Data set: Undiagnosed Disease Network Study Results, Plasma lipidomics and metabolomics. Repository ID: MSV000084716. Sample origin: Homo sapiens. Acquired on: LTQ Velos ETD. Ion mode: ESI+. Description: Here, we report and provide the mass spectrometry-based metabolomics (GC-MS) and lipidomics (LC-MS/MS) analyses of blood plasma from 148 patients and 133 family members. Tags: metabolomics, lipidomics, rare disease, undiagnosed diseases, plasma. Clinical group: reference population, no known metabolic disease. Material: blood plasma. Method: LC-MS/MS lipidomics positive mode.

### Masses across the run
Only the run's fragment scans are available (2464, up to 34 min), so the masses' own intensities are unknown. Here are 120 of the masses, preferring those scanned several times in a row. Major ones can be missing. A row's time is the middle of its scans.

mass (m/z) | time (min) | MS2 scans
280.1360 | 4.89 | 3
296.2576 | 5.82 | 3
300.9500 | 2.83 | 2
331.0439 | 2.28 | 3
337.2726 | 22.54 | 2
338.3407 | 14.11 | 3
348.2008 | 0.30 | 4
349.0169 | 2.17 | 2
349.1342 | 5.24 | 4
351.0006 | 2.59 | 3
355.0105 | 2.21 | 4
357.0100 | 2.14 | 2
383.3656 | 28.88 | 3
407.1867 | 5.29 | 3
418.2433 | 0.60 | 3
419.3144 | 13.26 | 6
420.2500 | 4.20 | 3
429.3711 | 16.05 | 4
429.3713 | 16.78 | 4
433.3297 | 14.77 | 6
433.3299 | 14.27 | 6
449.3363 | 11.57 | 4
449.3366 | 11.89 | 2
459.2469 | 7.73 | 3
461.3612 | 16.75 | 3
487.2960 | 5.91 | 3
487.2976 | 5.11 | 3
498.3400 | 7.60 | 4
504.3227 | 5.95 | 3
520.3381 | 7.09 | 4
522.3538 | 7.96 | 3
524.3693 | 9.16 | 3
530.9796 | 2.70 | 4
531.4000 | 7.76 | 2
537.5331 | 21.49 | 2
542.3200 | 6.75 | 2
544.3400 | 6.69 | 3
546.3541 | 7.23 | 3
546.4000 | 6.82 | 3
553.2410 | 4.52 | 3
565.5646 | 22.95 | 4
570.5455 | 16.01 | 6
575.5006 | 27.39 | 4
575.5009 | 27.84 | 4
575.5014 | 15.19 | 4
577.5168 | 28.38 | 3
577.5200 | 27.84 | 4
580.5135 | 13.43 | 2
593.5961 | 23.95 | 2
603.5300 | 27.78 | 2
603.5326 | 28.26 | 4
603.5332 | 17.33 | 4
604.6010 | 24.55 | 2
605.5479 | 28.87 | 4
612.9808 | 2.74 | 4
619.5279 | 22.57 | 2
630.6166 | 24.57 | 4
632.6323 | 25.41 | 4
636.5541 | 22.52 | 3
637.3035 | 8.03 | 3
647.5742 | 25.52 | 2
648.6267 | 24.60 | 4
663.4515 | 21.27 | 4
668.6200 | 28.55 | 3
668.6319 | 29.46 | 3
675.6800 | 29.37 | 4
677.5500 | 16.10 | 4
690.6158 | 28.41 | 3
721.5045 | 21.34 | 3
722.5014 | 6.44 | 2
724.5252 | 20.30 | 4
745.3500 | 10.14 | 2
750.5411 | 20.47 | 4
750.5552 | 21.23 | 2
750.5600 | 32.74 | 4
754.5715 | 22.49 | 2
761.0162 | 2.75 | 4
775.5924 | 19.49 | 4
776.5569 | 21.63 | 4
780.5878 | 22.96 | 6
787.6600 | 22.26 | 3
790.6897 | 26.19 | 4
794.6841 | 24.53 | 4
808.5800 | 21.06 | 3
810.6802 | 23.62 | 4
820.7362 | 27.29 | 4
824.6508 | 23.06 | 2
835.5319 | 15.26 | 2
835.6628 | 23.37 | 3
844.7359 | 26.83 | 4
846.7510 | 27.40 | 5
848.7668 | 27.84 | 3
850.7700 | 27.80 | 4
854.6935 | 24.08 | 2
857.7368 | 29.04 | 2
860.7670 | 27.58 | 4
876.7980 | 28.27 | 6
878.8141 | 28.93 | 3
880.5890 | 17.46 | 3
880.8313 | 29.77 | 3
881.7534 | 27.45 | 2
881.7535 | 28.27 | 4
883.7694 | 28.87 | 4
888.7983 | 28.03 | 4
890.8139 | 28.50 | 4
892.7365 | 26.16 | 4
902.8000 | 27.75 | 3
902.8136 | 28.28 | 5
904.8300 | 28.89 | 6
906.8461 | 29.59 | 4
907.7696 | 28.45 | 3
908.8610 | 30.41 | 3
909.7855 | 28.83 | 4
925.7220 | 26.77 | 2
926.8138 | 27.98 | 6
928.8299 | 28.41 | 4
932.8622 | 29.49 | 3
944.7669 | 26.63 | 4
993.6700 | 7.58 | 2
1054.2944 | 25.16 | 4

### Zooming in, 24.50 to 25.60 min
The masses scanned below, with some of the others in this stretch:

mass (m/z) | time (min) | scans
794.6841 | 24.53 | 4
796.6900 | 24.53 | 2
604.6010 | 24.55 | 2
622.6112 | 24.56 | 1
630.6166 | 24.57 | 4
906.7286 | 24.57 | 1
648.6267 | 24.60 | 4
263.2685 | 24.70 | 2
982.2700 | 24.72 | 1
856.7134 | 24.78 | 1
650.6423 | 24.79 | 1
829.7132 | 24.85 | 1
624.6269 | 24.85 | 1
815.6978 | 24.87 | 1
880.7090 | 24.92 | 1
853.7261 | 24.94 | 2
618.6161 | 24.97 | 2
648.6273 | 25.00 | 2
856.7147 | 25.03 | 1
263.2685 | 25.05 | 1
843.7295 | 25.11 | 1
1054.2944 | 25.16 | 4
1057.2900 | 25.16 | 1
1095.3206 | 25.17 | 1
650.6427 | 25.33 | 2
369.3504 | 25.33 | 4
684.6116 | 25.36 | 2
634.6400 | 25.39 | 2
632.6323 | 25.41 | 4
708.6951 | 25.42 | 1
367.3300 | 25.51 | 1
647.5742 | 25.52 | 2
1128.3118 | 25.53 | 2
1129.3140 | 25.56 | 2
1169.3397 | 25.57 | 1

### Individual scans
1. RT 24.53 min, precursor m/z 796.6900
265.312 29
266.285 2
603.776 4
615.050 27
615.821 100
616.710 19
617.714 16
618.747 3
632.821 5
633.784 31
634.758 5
Best ion formula, uncertain: C48H92NO7+. The selected precursor is its M+2 isotope peak.

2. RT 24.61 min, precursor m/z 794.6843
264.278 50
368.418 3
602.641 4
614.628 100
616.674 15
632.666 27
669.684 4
Ion formula C48H92NO7+; adduct and structure open. This scan alone may not settle the call.

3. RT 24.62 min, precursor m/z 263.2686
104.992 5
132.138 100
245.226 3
Best ion formula, uncertain: C14H35N2O2+. (p = 0.74).
Peak formulas, by exact mass: 132.138 = C7H18NO+ loss of C7H17NO

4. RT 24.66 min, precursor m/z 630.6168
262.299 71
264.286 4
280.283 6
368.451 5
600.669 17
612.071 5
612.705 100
Ion formula C42H80NO2+; adduct and structure open. This scan alone may not settle the call. Some main peaks are unassigned, so the spectrum may be mixed.

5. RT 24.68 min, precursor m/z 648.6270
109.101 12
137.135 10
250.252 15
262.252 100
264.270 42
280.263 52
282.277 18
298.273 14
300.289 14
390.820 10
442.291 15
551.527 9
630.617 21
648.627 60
Tentatively the lipid Cer 42:2;O2 (C42H81NO3, [M+H]+). (p = 0.62).
Peak formulas, by exact mass: 648.627 = C42H82NO3+ precursor | 630.617 = C42H80NO2+ loss of H2O | 300.289 = C18H38NO2+ | 298.273 = C18H36NO2+ | 280.263 = C18H34NO+ | 262.252 = C18H32N+ | 250.252 = C17H32N+ | 109.101 = C8H13+

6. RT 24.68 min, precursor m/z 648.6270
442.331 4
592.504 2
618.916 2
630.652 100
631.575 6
Ion formula C42H82NO3+; adduct and structure open. This scan alone may not settle the call. Some main peaks are unassigned, so the spectrum may be mixed.

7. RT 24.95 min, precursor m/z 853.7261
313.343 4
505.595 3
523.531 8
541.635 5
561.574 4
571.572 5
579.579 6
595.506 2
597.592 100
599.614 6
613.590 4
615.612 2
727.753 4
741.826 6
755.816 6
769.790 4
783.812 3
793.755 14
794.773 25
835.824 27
Best ion formula, uncertain: C55H97O6+. This scan alone may not settle the call.

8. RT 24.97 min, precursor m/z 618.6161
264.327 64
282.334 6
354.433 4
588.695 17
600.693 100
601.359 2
Reads as inorganic or metal-containing ion. This scan alone may not settle the call. (p = 0.78)

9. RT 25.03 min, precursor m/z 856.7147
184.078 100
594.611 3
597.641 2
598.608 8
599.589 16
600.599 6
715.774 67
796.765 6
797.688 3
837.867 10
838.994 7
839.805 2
Best ion formula, uncertain: C50H99NO7P+. This scan alone may not settle the call. Some main peaks are unassigned, so the spectrum may be mixed.

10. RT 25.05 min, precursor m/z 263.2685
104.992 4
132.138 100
Best ion formula, uncertain: C14H35N2O2+. (p = 0.74).
Peak formulas, by exact mass: 132.138 = C7H18NO+ loss of C7H17NO

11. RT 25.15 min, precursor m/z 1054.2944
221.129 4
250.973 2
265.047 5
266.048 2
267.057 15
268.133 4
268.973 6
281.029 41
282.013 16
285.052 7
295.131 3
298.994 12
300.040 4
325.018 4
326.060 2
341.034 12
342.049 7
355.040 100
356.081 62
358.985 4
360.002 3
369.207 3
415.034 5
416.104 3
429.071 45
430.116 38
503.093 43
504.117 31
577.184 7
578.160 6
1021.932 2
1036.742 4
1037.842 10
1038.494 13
Reads as siloxane background ion. This scan alone may not settle the call. (p = 0.93)

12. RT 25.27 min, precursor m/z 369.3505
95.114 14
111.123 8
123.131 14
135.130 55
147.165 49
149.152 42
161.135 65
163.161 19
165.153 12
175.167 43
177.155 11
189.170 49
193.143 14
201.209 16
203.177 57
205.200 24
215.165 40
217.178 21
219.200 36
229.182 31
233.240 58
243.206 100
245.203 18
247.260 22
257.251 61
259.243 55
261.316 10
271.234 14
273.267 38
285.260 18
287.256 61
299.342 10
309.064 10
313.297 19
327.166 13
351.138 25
Best ion formula, uncertain: C27H45+. This scan alone may not settle the call. Some main peaks are unassigned, so the spectrum may be mixed.

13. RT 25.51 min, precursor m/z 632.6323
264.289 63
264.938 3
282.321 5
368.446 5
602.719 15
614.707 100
Best ion formula, uncertain: C42H82NO2+. This scan alone may not settle the call. Some main peaks are unassigned, so the spectrum may be mixed.

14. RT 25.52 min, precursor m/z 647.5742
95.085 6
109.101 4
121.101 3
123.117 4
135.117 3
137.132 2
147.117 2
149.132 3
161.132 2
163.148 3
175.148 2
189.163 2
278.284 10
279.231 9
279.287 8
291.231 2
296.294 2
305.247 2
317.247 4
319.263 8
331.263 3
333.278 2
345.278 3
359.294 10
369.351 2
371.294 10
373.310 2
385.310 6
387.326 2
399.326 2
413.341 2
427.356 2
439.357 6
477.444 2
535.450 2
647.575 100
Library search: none. No formula scored well. By mass alone: 163.148 C12H19+, 161.132 C12H17+, 149.132 C11H17+, 147.117 C11H15+, 137.132 C10H17+, 135.117 C10H15+, 123.117 C9H15+, 121.101 C9H13+, 109.101 C8H13+, 95.085 C7H11+.

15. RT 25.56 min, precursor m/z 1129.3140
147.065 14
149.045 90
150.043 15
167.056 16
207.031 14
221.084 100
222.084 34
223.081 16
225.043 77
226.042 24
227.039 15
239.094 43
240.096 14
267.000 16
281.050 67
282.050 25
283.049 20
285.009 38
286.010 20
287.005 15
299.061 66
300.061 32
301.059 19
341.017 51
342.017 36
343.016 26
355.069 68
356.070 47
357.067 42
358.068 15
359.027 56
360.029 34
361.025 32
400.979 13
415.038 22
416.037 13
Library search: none. No formula scored well. By mass alone: 167.056 C6H7N4O2+, 147.065 C6H11O4+.

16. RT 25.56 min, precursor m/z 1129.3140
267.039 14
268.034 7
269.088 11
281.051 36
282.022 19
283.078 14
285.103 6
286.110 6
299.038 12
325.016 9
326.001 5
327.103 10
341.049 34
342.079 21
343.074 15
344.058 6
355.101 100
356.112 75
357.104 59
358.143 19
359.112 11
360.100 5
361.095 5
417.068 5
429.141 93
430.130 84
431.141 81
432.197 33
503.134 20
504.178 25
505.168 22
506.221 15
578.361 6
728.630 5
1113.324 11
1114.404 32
Reads as siloxane background ion. This scan alone may not settle the call. (p = 0.93)

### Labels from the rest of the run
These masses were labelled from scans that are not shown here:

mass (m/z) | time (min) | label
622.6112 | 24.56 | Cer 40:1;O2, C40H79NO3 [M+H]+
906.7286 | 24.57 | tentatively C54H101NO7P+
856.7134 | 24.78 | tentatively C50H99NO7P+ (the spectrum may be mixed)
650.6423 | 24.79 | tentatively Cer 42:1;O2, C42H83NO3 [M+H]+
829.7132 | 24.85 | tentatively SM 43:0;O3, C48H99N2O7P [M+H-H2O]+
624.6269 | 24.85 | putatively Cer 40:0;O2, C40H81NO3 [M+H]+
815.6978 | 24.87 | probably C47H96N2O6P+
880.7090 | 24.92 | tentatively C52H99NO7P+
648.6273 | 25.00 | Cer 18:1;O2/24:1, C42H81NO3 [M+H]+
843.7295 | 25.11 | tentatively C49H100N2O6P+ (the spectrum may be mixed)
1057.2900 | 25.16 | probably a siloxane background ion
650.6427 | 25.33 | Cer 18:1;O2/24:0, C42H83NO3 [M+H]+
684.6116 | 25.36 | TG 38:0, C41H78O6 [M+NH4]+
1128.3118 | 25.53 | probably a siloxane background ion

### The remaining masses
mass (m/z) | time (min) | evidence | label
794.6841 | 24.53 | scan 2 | probably C48H92NO7+
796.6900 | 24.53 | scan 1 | perhaps an isotope peak of C48H92NO7+
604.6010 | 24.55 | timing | probably [M+H-H2O]+ of the molecule that gives 622.6112 (Cer 40:1;O2)
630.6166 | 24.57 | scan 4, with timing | probably [M+H-H2O]+ of the molecule that gives 648.6267 (tentatively Cer 42:2;O2)
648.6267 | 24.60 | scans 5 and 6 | tentatively Cer 42:2;O2, C42H81NO3 [M+H]+
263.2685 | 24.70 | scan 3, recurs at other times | tentatively C14H35N2O2+ (perhaps background, or a peak's tail)
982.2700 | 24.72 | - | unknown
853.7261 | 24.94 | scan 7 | tentatively C55H97O6+
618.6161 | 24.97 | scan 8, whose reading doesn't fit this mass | unknown
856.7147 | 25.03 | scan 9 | tentatively C50H99NO7P+ (the spectrum may be mixed)
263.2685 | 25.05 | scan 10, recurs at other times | tentatively C14H35N2O2+ (perhaps background, or a peak's tail)
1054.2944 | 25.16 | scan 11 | probably a siloxane background ion
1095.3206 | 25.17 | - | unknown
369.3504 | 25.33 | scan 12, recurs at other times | tentatively C27H45+ (the spectrum may be mixed) (perhaps background, or a peak's tail)
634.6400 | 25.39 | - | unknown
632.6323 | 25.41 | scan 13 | tentatively C42H82NO2+ (the spectrum may be mixed)
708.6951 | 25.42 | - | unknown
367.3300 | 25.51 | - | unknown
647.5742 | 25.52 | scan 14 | unknown
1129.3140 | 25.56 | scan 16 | probably a siloxane background ion
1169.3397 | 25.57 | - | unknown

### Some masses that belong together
- At 24.56 min, 2 masses probably come from one molecule, Cer 40:1;O2 (C40H79NO3): 622.6112 [M+H]+ and 604.6010 [M+H-H2O]+.
- At 24.60 min, 2 masses probably come from one molecule, tentatively Cer 42:2;O2 (C42H81NO3): 648.6267 [M+H]+ and 630.6166 [M+H-H2O]+.